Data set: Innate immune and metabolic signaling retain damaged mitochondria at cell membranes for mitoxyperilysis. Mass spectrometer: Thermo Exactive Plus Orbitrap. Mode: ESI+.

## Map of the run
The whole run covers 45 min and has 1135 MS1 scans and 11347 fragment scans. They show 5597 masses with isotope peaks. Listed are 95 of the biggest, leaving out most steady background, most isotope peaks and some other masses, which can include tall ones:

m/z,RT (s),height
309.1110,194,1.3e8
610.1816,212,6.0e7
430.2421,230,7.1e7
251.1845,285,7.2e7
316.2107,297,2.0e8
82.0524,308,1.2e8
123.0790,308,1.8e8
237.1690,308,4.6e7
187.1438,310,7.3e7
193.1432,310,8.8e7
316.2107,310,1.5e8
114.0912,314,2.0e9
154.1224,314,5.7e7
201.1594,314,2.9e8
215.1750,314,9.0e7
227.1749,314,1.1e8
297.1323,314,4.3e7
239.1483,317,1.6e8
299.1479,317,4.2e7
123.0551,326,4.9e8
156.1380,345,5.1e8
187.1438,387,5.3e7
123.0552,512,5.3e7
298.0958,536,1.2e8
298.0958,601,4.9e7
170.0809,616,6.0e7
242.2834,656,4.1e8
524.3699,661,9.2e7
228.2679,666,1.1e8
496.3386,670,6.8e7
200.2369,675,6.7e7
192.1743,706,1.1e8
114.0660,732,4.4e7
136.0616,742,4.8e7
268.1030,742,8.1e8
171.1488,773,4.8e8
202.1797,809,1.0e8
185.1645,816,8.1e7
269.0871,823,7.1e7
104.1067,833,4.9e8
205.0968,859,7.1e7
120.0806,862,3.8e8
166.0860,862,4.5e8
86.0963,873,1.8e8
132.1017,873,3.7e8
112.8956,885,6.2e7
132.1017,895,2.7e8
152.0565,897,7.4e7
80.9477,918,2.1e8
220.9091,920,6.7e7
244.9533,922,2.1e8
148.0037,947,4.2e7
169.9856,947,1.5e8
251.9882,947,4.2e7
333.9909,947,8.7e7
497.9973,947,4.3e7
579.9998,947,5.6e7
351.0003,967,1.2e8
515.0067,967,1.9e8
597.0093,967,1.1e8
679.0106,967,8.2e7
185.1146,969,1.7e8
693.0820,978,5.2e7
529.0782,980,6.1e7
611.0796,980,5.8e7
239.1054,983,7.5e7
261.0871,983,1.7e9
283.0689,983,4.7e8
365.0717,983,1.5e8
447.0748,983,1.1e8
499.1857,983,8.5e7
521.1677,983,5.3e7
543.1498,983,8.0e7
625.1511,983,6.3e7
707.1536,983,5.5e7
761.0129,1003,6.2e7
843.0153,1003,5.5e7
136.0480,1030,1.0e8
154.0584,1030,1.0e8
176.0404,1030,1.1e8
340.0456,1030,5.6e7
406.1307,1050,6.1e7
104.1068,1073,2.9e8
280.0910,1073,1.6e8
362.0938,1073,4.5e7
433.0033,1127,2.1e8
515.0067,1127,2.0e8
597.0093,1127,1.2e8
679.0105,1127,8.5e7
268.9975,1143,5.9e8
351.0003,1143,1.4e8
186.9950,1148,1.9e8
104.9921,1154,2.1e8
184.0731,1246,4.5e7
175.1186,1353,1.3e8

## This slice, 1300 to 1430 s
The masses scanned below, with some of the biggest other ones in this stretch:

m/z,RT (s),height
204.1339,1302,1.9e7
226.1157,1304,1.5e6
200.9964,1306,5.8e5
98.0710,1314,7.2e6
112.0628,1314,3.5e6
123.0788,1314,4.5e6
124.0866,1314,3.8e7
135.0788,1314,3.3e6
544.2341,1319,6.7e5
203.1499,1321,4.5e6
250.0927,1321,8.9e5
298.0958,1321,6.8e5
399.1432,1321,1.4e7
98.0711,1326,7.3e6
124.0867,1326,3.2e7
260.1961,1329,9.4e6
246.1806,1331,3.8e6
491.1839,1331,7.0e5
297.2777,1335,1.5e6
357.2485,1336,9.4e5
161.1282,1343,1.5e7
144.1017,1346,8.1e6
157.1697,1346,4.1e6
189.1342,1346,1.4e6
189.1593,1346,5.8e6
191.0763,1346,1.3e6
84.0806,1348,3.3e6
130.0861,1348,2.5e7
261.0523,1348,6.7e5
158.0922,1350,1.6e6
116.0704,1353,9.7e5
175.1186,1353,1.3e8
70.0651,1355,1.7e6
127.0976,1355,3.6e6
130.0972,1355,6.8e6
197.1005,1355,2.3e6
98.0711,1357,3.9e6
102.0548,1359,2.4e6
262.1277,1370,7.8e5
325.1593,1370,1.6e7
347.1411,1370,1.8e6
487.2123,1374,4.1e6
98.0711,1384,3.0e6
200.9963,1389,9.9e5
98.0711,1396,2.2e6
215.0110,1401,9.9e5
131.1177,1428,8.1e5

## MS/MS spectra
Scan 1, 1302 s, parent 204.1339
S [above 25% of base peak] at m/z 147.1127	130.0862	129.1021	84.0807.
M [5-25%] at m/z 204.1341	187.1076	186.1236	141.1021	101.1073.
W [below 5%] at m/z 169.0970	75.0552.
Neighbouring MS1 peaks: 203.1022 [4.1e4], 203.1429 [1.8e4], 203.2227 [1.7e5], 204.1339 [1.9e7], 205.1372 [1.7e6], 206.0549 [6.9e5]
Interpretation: [M+H]+ of C8H17N3O3; a weak lead is GK dipeptide, NCCCCC(NC(=O)CN)C(=O)O or something close to it.
Peak formulas, by exact mass:
84.0807 C5H10N+
101.1073 C5H13N2+
129.1021 C6H13N2O+
130.0862 C6H12NO2+
141.1021 C7H13N2O+
147.1127 C6H15N2O2+
169.0970 C8H13N2O2+
186.1236 C8H16N3O2+
187.1076 C8H15N2O3+
204.1341 C8H18N3O3+ (precursor)

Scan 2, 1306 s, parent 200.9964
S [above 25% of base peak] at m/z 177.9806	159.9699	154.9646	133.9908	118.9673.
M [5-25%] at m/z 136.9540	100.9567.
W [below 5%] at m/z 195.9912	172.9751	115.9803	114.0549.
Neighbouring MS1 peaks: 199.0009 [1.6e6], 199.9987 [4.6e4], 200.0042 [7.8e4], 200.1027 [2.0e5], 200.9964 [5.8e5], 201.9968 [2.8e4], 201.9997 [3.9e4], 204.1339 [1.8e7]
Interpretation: Likely inorganic or metal-containing ion.

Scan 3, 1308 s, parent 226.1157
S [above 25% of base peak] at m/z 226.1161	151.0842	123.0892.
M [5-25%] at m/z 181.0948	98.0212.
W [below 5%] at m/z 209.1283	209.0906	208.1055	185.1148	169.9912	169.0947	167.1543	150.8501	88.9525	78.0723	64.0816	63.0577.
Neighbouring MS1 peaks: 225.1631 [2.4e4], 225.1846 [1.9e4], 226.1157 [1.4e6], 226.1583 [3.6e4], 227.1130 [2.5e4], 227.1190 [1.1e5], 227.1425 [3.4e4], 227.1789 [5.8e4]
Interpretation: Comes out with scan 1, and together they fit one molecule, C8H17N3O3, as [M+H]+ there and [M+Na]+ here. That would make the ion C8H17N3NaO3+.
Peak formulas, by exact mass:
98.0212 C2H5NNaO2+
123.0892 C5H12N2Na+
151.0842 C6H12N2NaO+
169.0947 C6H14N2NaO2+
181.0948 C7H14N2NaO2+
208.1055 C8H15N3NaO2+
226.1161 C8H17N3NaO3+ (precursor)
Chance of each structure for C8H17N3O3 [M+Na]+:
lysylglycine, NCCCCC(N)C(=O)NCC(=O)O: 0.36
GK dipeptide, NCCCCC(NC(=O)CN)C(=O)O: 0.09
something else: 0.55

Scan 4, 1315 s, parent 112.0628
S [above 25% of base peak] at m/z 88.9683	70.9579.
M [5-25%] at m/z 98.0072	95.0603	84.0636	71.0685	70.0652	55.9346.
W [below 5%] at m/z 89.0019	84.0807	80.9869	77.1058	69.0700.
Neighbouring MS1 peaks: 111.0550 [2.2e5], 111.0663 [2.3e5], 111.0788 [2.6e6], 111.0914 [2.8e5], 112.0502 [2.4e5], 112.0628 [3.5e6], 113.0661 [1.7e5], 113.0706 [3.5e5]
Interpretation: Fragments with one fitting formula: 95.0603 C5H7N2+, 70.0652 C4H8N+.

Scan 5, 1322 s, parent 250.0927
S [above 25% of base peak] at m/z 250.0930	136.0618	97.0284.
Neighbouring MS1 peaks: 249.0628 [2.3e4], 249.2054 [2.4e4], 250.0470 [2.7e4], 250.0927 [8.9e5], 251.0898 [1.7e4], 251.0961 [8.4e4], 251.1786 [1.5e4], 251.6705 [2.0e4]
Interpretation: The ion is C10H12N5O3+. May be an in-source fragment.
Peak formulas, by exact mass:
97.0284 C5H5O2+
136.0618 C5H6N5+
250.0930 C10H12N5O3+ (precursor)

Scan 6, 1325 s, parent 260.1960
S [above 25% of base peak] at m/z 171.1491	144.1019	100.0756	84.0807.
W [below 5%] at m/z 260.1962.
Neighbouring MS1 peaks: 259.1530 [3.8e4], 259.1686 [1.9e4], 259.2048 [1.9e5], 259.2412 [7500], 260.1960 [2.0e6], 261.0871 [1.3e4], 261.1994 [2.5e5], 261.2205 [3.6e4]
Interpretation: Ion C12H26N3O3+, likely [M+H]+ of C12H25N3O3; structure open. Likely class: Carboxylic acids and derivatives.
Peak formulas, by exact mass:
84.0807 C5H10N+
100.0756 C5H10NO+
144.1019 C7H14NO2+
171.1491 C9H19N2O+
260.1962 C12H26N3O3+ (precursor)
Chance of each structure for C12H25N3O3 [M+H]+:
CC(=O)NCCCNCCCCNCCC(=O)O (in silico): 0.22
something else: 0.78

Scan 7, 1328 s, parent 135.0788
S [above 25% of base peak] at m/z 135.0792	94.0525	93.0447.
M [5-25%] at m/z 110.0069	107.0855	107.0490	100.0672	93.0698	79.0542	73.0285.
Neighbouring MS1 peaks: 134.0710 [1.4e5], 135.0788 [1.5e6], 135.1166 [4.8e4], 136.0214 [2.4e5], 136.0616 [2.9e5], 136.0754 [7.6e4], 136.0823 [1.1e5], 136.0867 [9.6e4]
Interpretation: Fragments with one fitting formula: 107.0855 C8H11+, 107.0490 C7H7O+, 93.0698 C7H9+, 93.0447 C5H5N2+, 79.0542 C6H7+.

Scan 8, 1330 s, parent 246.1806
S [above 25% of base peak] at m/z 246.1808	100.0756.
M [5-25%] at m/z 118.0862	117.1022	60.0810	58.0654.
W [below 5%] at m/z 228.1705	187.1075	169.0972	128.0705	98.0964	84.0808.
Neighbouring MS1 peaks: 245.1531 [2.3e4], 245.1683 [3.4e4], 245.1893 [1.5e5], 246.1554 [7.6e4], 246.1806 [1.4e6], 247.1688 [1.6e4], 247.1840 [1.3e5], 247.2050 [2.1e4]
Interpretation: Ion C11H24N3O3+, likely [M]+ of C11H24N3O3; structure open.
Peak formulas, by exact mass:
58.0654 C3H8N+
60.0810 C3H10N+
84.0808 C5H10N+
100.0756 C5H10NO+
117.1022 C5H13N2O+
118.0862 C5H12NO2+
246.1808 C11H24N3O3+ (precursor)
Chance of each structure for C11H24N3O3 [M]+:
C[N+](C)(C)CC(=O)NCCCCC(N)C(=O)O: 0.22
C[N+](C)(C)CC(=O)NC(CCCCN)C(=O)O (in silico): 0.12
something else: 0.66

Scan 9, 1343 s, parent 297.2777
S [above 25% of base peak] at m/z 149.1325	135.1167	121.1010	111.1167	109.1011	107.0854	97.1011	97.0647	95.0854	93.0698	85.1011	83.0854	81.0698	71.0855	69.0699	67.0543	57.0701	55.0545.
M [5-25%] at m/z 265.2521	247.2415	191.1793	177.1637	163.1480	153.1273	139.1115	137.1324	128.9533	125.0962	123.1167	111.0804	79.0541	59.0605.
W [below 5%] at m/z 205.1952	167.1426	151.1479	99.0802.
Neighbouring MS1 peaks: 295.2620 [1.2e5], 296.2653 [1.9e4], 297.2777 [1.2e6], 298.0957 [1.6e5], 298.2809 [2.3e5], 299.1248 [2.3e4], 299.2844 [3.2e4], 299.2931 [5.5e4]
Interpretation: Tentatively the lipid FA 18:1 methyl ester (C19H36O2, [M+H]+).
Peak formulas, by exact mass:
55.0545 C4H7+
57.0701 C4H9+
67.0543 C5H7+
69.0699 C5H9+
71.0855 C5H11+
79.0541 C6H7+
81.0698 C6H9+
83.0854 C6H11+
85.1011 C6H13+
93.0698 C7H9+
95.0854 C7H11+
97.0647 C6H9O+
97.1011 C7H13+
107.0854 C8H11+
109.1011 C8H13+
111.0804 C7H11O+
111.1167 C8H15+
121.1010 C9H13+
123.1167 C9H15+
125.0962 C8H13O+
135.1167 C10H15+
137.1324 C10H17+
139.1115 C9H15O+
149.1325 C11H17+
153.1273 C10H17O+
163.1480 C12H19+
247.2415 C18H31+
265.2521 C18H33O+

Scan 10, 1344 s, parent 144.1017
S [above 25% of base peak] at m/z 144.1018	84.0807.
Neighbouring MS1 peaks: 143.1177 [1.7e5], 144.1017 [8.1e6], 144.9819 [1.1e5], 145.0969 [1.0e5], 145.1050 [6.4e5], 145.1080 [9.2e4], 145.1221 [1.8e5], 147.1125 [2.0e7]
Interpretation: The ion is C7H14NO2+.
Peak formulas, by exact mass:
84.0807 C5H10N+
144.1018 C7H14NO2+ (precursor)

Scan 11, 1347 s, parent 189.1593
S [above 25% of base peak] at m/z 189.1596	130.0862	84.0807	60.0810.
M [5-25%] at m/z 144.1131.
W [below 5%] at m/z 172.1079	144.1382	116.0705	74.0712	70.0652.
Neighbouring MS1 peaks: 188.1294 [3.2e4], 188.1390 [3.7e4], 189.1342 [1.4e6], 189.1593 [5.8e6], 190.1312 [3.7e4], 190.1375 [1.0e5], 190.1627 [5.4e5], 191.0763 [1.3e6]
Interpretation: The ion is C9H21N2O2+.
Peak formulas, by exact mass:
60.0810 C3H10N+
70.0652 C4H8N+
84.0807 C5H10N+
116.0705 C5H10NO2+
130.0862 C6H12NO2+
189.1596 C9H21N2O2+ (precursor)

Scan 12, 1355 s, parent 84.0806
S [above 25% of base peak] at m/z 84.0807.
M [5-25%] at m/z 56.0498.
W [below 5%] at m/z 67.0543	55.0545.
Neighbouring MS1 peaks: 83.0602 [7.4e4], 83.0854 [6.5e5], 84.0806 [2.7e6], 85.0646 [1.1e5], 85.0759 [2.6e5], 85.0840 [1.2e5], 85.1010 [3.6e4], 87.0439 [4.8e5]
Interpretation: Appears at about the same time as scan 10, which has this ion among its fragments, so it may be a piece broken off in the ion source. Without that clue: The ion is C5H10N+.
Peak formulas, by exact mass:
55.0545 C4H7+
56.0498 C3H6N+
67.0543 C5H7+
84.0807 C5H10N+ (precursor)
Chance of each structure:
Prolinol, OCC1CCCN1 as [M+H-H2O]+: 0.14
piperidin-3-ol, OC1CCCNC1 as [M+H-H2O]+: 0.10
Tetrahydropyridine, C1=CNCCC1 as [M+H]+: 0.05
something else: 0.71

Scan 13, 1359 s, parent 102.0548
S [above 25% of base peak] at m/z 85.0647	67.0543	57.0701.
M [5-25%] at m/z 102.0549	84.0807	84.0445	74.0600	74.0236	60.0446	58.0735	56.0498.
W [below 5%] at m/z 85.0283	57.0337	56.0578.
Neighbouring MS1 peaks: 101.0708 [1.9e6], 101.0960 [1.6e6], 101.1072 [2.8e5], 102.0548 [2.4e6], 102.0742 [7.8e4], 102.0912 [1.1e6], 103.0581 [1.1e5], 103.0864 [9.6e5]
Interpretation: The ion is C4H8NO2+. May be an in-source fragment. Much of the strong signal is not assigned to this ion.

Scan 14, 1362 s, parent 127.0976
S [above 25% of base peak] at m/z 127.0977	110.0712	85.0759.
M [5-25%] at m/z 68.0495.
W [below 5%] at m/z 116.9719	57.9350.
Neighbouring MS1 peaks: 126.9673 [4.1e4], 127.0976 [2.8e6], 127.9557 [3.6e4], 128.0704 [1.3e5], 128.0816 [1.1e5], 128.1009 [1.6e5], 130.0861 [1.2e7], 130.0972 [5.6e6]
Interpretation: Ion C5H11N4+, likely [M+H]+ of C5H10N4; structure open.
Peak formulas, by exact mass:
68.0495 C4H6N+
85.0759 C4H9N2+
110.0712 C5H8N3+
127.0977 C5H11N4+ (precursor)
Chance of each structure for C5H10N4 [M+H]+:
2-(3-cyanopropyl)guanidine, N#CCCCN=C(N)N: 0.49
5,6-dihydro-1H-pyridazine-2-carboximidamide, N=C(N)N1C=CCCN1: 0.04
something else: 0.47

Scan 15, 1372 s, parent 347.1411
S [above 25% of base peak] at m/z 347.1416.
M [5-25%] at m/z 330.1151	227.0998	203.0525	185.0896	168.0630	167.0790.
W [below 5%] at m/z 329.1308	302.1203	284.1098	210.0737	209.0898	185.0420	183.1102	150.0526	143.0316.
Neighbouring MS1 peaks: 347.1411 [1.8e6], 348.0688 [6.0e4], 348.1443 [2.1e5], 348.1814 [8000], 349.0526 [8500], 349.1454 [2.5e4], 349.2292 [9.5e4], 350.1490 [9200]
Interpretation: Ion C12H24N2NaO8+, likely [M+Na]+ of C12H24N2O8; structure open.
Peak formulas, by exact mass:
143.0316 C4H8NaO4+
150.0526 C6H9NNaO2+
167.0790 C6H12N2NaO2+
168.0630 C6H11NNaO3+
183.1102 C7H16N2NaO2+
185.0420 C6H10NaO5+
185.0896 C6H14N2NaO3+
203.0525 C6H12NaO6+
209.0898 C8H14N2NaO3+
210.0737 C8H13NNaO4+
227.0998 C8H16N2NaO4+
284.1098 C11H19NNaO6+
302.1203 C11H21NNaO7+
329.1308 C12H22N2NaO7+
330.1151 C12H21NNaO8+
347.1416 C12H24N2NaO8+ (precursor)
Chance of each structure for C12H24N2O8 [M+Na]+:
5-(beta-galactosyloxy)-lysine, NCC(CCC(N)C(=O)O)OC1OC(CO)C(O)C(O)C1O: 0.21
NCC(O)CCC(NC1OC(CO)C(O)C(O)C1O)C(=O)O: 0.03
something else: 0.76

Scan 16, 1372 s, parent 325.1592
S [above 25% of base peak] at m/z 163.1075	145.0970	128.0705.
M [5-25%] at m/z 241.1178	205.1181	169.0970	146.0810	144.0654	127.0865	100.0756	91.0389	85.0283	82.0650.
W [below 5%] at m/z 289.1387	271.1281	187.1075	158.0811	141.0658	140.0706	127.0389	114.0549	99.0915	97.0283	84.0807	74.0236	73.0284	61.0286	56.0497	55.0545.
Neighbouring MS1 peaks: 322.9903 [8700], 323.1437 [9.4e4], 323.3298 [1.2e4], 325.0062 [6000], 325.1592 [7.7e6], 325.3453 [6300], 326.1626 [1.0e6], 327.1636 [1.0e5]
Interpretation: Comes out with scan 15, and the two masses fit one molecule, C12H24N2O8, as [M+Na]+ there and [M+H]+ here. Likely 5-(beta-galactosyloxy)-lysine, NCC(CCC(N)C(=O)O)OC1OC(CO)C(O)C(O)C1O or a close isomer (C12H24N2O8, [M+H]+).
Peak formulas, by exact mass:
61.0286 C2H5O2+
82.0650 C5H8N+
84.0807 C5H10N+
85.0283 C4H5O2+
91.0389 C3H7O3+
100.0756 C5H10NO+
114.0549 C5H8NO2+
127.0865 C6H11N2O+
128.0705 C6H10NO2+
144.0654 C6H10NO3+
145.0970 C6H13N2O2+
146.0810 C6H12NO3+
158.0811 C7H12NO3+
163.1075 C6H15N2O3+
169.0970 C8H13N2O2+
205.1181 C8H17N2O4+
241.1178 C11H17N2O4+

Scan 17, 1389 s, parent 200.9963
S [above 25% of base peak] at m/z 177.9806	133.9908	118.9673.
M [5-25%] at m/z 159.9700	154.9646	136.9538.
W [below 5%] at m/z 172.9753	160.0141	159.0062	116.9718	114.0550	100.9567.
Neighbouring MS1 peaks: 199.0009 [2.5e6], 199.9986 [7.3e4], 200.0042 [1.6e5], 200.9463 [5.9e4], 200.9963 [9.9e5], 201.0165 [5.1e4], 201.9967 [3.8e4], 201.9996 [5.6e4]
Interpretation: Likely inorganic or metal-containing ion.

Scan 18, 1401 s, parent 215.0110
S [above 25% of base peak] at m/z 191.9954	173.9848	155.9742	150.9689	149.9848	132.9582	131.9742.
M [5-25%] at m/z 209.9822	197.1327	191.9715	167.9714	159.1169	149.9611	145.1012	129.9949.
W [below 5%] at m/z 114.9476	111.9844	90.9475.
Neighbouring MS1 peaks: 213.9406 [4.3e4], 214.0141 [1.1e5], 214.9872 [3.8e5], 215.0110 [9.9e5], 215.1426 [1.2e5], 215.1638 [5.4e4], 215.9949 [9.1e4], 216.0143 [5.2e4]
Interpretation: Likely inorganic or metal-containing ion.

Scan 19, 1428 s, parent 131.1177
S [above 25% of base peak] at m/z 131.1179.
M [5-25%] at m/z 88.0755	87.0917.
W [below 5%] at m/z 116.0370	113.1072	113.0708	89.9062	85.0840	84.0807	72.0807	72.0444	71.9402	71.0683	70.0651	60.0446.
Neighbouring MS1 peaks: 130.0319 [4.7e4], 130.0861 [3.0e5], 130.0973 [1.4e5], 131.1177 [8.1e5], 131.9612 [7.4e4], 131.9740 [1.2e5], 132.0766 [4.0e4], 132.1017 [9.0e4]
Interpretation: Ion C6H15N2O+, likely [M+H]+ of C6H14N2O; structure open.
Peak formulas, by exact mass:
60.0446 C2H6NO+
70.0651 C4H8N+
72.0444 C3H6NO+
72.0807 C4H10N+
84.0807 C5H10N+
87.0917 C4H11N2+
88.0755 C4H10NO+
113.1072 C6H13N2+
131.1179 C6H15N2O+ (precursor)
Chance of each structure for C6H14N2O [M+H]+:
1-Piperazineethanol, OCCN1CCNCC1: 0.28
something else: 0.72

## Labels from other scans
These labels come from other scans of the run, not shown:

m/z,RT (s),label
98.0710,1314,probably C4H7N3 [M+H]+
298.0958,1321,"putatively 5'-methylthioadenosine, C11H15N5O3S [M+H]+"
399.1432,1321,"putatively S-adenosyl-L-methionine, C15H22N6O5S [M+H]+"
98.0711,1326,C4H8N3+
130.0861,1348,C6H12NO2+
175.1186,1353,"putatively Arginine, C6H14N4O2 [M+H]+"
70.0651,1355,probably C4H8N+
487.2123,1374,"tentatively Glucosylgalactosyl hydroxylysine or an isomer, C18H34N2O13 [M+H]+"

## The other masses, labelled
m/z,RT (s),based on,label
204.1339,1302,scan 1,"tentatively GK dipeptide or an isomer, C8H17N3O3 [M+H]+"
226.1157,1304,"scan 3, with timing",probably [M+Na]+ of the molecule that gives 204.1339 (tentatively GK dipeptide or an isomer)
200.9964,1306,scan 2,probably an inorganic or metal-containing ion
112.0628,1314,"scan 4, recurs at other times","no label (perhaps background, or a peak's tail)"
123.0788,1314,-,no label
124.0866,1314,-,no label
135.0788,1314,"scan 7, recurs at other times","no label (perhaps background, or a peak's tail)"
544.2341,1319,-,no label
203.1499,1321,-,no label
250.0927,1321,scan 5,C10H12N5O3+
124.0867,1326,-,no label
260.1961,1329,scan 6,probably C12H25N3O3 [M+H]+
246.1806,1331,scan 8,probably C11H24N3O3 [M]+
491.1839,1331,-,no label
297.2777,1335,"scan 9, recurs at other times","tentatively FA 18:1 methyl ester, C19H36O2 [M+H]+ (perhaps background, or a peak's tail)"
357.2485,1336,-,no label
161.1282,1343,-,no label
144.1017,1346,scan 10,C7H14NO2+
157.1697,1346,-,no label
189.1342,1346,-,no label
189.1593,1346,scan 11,C9H21N2O2+
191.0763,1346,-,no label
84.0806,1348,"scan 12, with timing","C5H10N+, probably an in-source fragment of the molecule that gives 144.1017 (C7H14NO2+)"
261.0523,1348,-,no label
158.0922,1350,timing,probably [M+H-NH3]+ of the molecule that gives 175.1186 (putatively Arginine)
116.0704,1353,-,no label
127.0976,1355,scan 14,probably C5H10N4 [M+H]+
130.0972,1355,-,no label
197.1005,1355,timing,probably [M+Na]+ of the molecule that gives 175.1186 (putatively Arginine)
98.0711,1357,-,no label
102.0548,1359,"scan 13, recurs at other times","probably C4H8NO2+ (the spectrum may be mixed) (perhaps background, or a peak's tail)"
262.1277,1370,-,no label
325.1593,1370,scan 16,"likely 5-(beta-galactosyloxy)-lysine or an isomer, C12H24N2O8 [M+H]+"
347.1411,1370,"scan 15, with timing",probably [M+Na]+ of the molecule that gives 325.1593 (likely 5-(beta-galactosyloxy)-lysine or an isomer)
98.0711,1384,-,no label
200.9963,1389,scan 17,probably an inorganic or metal-containing ion
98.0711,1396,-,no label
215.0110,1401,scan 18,probably an inorganic or metal-containing ion
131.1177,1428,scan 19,probably C6H14N2O [M+H]+

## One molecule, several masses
- At 1302 s, 2 masses probably come from one molecule, tentatively GK dipeptide or an isomer (C8H17N3O3): 204.1339 [M+H]+ and 226.1157 [M+Na]+.
- At 1353 s, 3 masses probably come from one molecule, putatively Arginine (C6H14N4O2): 175.1186 [M+H]+, 197.1005 [M+Na]+ and 158.0922 [M+H-NH3]+.
- At 1370 s, 2 masses probably come from one molecule, likely 5-(beta-galactosyloxy)-lysine or an isomer (C12H24N2O8): 325.1593 [M+H]+ and 347.1411 [M+Na]+.